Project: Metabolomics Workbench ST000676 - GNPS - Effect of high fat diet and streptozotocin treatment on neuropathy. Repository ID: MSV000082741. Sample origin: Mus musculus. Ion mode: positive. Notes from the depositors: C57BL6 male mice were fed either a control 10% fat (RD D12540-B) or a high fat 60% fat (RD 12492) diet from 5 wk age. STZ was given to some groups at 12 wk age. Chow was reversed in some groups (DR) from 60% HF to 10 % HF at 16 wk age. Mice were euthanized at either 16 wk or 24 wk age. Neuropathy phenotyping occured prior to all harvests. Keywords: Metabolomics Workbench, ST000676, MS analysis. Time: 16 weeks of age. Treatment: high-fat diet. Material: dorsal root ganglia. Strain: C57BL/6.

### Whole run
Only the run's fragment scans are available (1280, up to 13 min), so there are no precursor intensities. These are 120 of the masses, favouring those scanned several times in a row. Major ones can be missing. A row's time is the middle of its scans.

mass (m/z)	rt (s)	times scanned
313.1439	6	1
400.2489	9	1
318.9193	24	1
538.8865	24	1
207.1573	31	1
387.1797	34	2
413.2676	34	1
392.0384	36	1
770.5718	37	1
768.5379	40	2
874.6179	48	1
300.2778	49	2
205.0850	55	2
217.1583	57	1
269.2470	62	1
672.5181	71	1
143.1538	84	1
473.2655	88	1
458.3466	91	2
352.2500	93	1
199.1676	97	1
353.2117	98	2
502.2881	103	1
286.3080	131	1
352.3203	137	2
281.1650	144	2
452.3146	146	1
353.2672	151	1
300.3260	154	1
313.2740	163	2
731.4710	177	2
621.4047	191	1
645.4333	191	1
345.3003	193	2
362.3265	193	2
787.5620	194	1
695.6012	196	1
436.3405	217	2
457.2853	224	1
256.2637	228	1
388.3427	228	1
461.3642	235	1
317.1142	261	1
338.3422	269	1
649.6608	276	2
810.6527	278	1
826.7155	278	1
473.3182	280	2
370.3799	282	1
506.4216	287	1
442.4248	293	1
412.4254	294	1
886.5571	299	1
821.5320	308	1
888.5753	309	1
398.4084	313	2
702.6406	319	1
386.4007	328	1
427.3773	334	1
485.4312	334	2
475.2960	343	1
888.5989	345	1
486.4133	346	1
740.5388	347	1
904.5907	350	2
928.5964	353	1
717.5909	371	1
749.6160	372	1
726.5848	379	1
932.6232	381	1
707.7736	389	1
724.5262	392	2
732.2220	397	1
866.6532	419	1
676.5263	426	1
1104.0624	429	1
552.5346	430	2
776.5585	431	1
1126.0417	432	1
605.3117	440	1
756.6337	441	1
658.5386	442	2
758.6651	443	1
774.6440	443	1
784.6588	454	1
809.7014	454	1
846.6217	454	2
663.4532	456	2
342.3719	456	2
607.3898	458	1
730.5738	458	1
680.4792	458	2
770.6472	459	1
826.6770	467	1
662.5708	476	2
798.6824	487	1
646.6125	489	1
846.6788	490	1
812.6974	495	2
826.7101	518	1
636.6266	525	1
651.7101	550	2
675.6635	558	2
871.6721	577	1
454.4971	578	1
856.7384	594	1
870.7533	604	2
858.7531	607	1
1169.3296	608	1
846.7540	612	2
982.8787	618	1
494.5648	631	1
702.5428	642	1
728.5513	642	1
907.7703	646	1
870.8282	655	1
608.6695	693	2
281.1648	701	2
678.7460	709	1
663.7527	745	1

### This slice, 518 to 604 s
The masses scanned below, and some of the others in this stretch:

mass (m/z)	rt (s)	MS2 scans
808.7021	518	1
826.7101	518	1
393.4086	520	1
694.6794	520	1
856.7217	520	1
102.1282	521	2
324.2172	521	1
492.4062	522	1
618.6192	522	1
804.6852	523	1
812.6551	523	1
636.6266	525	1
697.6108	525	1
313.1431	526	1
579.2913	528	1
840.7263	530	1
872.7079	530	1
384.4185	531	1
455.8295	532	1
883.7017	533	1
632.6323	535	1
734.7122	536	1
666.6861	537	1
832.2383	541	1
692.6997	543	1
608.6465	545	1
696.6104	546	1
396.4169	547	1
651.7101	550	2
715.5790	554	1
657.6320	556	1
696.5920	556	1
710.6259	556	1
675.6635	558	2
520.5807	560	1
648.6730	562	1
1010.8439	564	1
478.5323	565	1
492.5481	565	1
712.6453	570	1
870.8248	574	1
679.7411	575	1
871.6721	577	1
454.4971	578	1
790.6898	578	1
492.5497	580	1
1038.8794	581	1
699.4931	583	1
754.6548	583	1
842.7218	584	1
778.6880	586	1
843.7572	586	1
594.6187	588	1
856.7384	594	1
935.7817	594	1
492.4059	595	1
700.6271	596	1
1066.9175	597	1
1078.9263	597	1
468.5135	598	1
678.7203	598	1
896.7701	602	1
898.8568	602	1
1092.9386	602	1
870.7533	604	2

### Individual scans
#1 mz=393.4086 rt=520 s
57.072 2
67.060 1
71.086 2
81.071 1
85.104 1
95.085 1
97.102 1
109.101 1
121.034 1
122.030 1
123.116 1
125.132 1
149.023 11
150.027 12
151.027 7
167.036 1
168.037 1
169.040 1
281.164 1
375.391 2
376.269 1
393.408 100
Tentative composition C27H53O+. Another ion of the same compound would help confirm this.

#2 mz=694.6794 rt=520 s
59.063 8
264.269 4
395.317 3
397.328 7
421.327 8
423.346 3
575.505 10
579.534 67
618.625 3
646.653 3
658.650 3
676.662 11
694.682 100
Reads as inorganic or metal-containing ion. A better scan would help confirm this.

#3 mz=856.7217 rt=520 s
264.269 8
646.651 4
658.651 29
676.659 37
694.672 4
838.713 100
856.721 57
A weak lead: HexCer 44:1;O3, C50H97NO9, [M+H]+.
Assigned peaks: m/z 856.721 C50H98NO9+ precursor; m/z 838.713 C50H96NO8+; m/z 694.672 C44H88NO4+; m/z 676.659 C44H86NO3+; m/z 658.651 C44H84NO2+; m/z 264.269 C18H34N+

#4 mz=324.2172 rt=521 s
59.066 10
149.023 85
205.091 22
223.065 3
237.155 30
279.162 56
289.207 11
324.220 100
Tentative composition C18H30NO4+. A better scan would help confirm this.

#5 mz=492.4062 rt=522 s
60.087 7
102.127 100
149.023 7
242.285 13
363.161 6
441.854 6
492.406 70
Tentative composition C30H54NO4+. A better scan would help confirm this.
Assigned peaks: m/z 492.406 C30H54NO4+ precursor; m/z 242.285 C16H36N+; m/z 149.023 C8H5O3+

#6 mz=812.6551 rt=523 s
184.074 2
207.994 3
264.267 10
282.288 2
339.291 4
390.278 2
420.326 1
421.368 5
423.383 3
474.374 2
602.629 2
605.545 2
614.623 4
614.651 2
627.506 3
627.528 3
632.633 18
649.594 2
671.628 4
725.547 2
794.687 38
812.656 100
The ion is C47H91NO7P+. Class: Glycerophospholipids.
Assigned peaks: m/z 812.656 C47H91NO7P+ precursor; m/z 725.547 C42H78O7P+; m/z 649.594 C45H77O2+; m/z 632.633 C42H82NO2+; m/z 614.623 C42H80NO+; m/z 423.383 C27H51O3+; m/z 421.368 C27H49O3+; m/z 264.267 C18H34N+; m/z 184.074 C5H15NO4P+

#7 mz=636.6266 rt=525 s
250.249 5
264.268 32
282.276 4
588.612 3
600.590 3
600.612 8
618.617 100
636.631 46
A weak lead: Cer 41:1;O2, C41H81NO3, [M+H]+.
Assigned peaks: m/z 636.631 C41H82NO3+ precursor; m/z 618.617 C41H80NO2+; m/z 264.268 C18H34N+

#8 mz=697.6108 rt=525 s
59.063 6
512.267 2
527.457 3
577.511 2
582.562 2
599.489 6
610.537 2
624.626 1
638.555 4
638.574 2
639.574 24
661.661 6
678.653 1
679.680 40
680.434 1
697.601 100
Reads as inorganic or metal-containing ion.

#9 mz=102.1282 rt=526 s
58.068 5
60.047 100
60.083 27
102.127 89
Tentative composition C6H16N+.

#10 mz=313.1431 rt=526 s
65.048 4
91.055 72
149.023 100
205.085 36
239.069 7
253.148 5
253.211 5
Likely Benzyl butyl phthalate, CCCCOC(=O)c1ccccc1C(=O)OCc1ccccc1 or a close isomer (C19H20O4, [M+H]+). Class: Benzene and substituted derivatives.
Assigned peaks: m/z 239.069 C15H11O3+; m/z 205.085 C12H13O3+; m/z 149.023 C8H5O3+; m/z 91.055 C7H7+

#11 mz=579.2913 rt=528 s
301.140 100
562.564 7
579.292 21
Tentative composition C32H44NaO8+.
Assigned peaks: m/z 579.292 C32H44NaO8+ precursor; m/z 301.140 C16H22NaO4+

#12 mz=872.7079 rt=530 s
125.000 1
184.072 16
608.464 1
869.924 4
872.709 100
Ion C50H99NO8P+, likely [M+H]+ of C50H98NO8P; structure open. Class: Glycerophospholipids.
Assigned peaks: m/z 872.709 C50H99NO8P+ precursor; m/z 608.464 C32H67NO7P+; m/z 184.072 C5H15NO4P+; m/z 125.000 C2H6O4P+

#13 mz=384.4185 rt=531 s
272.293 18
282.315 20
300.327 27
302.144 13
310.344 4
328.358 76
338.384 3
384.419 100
The ion is C25H54NO+.
Assigned peaks: m/z 384.419 C25H54NO+ precursor; m/z 328.358 C21H46NO+; m/z 300.327 C19H42NO+; m/z 282.315 C19H40N+; m/z 272.293 C17H38NO+

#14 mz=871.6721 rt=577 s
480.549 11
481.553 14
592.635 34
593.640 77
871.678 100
Tentative composition C55H92NaO6+. Another ion of the same compound would help confirm this.

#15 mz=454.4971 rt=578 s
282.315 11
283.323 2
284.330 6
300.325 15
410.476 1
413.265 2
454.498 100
Ion C30H64NO+, likely [M]+ of C30H64NO; structure open.
Assigned peaks: m/z 454.498 C30H64NO+ precursor; m/z 300.325 C19H42NO+; m/z 284.330 C19H42N+; m/z 282.315 C19H40N+

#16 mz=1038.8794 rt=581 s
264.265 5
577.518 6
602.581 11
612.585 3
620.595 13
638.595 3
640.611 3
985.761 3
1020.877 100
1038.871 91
Tentative composition C62H118NO10+. What was isolated is the M+2 isotope of that ion.

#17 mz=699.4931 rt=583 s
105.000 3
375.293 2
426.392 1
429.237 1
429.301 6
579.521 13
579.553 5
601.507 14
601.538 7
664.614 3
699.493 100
Tentative composition C37H73NaO8P+. A better scan would help confirm this.

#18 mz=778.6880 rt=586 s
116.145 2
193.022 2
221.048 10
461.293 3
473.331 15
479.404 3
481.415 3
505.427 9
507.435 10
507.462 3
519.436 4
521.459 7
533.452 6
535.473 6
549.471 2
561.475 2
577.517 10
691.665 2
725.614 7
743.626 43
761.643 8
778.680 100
Precursor ion composition C48H92NO6+; no structure assigned.
Assigned peaks: m/z 577.517 C37H69O4+; m/z 535.473 C34H63O4+; m/z 533.452 C34H61O4+; m/z 505.427 C32H57O4+

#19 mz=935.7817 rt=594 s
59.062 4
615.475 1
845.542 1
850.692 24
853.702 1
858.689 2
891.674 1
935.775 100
Tentative composition C59H103N2O6+. Another ion of the same compound would help confirm this.
Assigned peaks: m/z 935.775 C59H103N2O6+ precursor; m/z 850.692 C54H92NO6+

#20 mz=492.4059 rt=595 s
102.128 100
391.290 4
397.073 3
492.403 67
Tentative composition C30H54NO4+.

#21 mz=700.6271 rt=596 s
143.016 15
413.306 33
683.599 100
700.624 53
[M+NH4]+ of C42H82O4S; a weak lead is octadecyl 3-(3-octadecoxy-3-oxopropyl)sulfanylpropanoate, CCCCCCCCCCCCCCCCCCOC(=O)CCSCCC(=O)OCCCCCCCCCCCCCCCCCC or something close to it.
Assigned peaks: m/z 700.624 C42H86NO4S+ precursor; m/z 683.599 C42H83O4S+; m/z 143.016 C6H7O2S+

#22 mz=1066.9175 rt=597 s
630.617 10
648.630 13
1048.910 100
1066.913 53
[M+H]+ of C64H123NO10; a weak lead is CCCCCCCCCCCC=CC(O)C(COC1OC(CO)C(O)C(O)C1OC(=O)CCCCCCCCCCCCCCC)NC(=O)C(O)CCCCCCCCCCCCCCCCCCCCCCCC or something close to it. Class: Sphingolipids.
Assigned peaks: m/z 1066.913 C64H124NO10+ precursor; m/z 1048.910 C64H122NO9+; m/z 648.630 C42H82NO3+; m/z 630.617 C42H80NO2+

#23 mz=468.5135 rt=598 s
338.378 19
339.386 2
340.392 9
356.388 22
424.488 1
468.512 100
Ion C31H66NO+, likely [M]+ of C31H66NO; structure open.
Assigned peaks: m/z 468.512 C31H66NO+ precursor; m/z 424.488 C29H62N+; m/z 356.388 C23H50NO+; m/z 340.392 C23H50N+; m/z 338.378 C23H48N+

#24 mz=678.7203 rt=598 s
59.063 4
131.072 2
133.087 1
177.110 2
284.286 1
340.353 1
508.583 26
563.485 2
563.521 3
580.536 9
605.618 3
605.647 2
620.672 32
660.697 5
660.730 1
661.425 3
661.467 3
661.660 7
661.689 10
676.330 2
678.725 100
Reads as inorganic or metal-containing ion.

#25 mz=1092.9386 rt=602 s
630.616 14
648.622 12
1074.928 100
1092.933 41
Ion C66H126NO10+, likely [M+H]+ of C66H125NO10; structure open. Class: Sphingolipids.
Structure candidates for C66H125NO10 [M+H]+, most likely first: CCCCCCC=CCCCCCCCCCC(=O)OC1C(OCC(NC(=O)C(O)CCCCCCCCCCCCCCCCCCCCCC)C(O)C=CCCCCCCCCCCCCC)OC(CO)C(O)C1O 0.15; none of these 0.85
Assigned peaks: m/z 1092.933 C66H126NO10+ precursor; m/z 1074.928 C66H124NO9+; m/z 630.616 C42H80NO2+

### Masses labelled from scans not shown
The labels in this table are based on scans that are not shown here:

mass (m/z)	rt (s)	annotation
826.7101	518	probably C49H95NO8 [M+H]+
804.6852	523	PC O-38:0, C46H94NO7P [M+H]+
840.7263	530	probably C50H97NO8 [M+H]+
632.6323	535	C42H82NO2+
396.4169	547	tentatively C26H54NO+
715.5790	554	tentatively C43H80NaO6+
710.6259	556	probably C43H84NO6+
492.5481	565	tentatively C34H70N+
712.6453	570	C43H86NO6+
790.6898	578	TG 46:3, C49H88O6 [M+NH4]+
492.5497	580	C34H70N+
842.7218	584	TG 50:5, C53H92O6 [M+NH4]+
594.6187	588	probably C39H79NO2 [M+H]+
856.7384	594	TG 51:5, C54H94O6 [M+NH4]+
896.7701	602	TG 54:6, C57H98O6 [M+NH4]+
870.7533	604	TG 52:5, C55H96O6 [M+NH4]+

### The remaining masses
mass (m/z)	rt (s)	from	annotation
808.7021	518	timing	probably [M+H-H2O]+ of the molecule that gives 826.7101 (C49H95NO8)
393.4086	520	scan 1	tentatively C27H53O+
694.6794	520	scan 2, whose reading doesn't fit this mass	unassigned
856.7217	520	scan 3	tentatively HexCer 44:1;O3, C50H97NO9 [M+H]+
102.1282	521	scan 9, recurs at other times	tentatively C6H16N+ (perhaps background, or a peak's tail)
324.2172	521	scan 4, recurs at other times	tentatively C18H30NO4+ (perhaps background, or a peak's tail)
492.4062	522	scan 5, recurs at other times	tentatively C30H54NO4+ (perhaps background, or a peak's tail)
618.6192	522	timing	probably [M+H-H2O]+ of the molecule that gives 636.6266 (tentatively Cer 41:1;O2)
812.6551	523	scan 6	C47H91NO7P+
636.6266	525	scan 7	tentatively Cer 41:1;O2, C41H81NO3 [M+H]+
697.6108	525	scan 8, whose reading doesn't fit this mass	unassigned
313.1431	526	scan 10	likely Benzyl butyl phthalate or an isomer, C19H20O4 [M+H]+, usually a lab contaminant
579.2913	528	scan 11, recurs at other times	tentatively C32H44NaO8+ (perhaps background, or a peak's tail)
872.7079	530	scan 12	probably C50H98NO8P [M+H]+
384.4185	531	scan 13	C25H54NO+
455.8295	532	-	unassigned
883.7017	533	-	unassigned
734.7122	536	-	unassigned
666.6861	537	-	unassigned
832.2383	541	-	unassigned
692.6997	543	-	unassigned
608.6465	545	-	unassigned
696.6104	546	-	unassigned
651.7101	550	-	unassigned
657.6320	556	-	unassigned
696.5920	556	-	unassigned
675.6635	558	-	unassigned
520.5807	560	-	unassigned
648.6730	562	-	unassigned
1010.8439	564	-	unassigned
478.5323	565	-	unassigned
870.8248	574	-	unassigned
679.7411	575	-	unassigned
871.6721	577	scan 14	tentatively C55H92NaO6+
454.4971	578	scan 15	probably C30H64NO [M]+
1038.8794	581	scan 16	perhaps an isotope peak of C62H118NO10+
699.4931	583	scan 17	tentatively C37H73NaO8P+
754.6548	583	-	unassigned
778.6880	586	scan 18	C48H92NO6+
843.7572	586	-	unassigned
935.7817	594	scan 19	tentatively C59H103N2O6+
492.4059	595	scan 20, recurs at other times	tentatively C30H54NO4+ (perhaps background, or a peak's tail)
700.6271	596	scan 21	tentatively octadecyl 3-(3-octadecoxy-3-oxopropyl)sulfanylpropanoate or an isomer, C42H82O4S [M+NH4]+, usually a lab contaminant
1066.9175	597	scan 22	tentatively CCCCCCCCCCCC=CC(O)C(COC1OC(CO)C(O)C(O)C1OC(=O)CCCCCCCCCCCCCCC)NC(=O)C(O)CCCCCCCCCCCCCCCCCCCCCCCC or an isomer, C64H123NO10 [M+H]+
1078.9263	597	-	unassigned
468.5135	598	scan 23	probably C31H66NO [M]+
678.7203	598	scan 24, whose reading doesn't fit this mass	unassigned
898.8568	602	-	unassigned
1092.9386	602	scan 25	probably C66H125NO10 [M+H]+

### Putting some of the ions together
- At 518 s, 2 masses probably come from one molecule, C49H95NO8: 826.7101 [M+H]+ and 808.7021 [M+H-H2O]+.
- At 525 s, 2 masses probably come from one molecule, tentatively Cer 41:1;O2 (C41H81NO3): 636.6266 [M+H]+ and 618.6192 [M+H-H2O]+.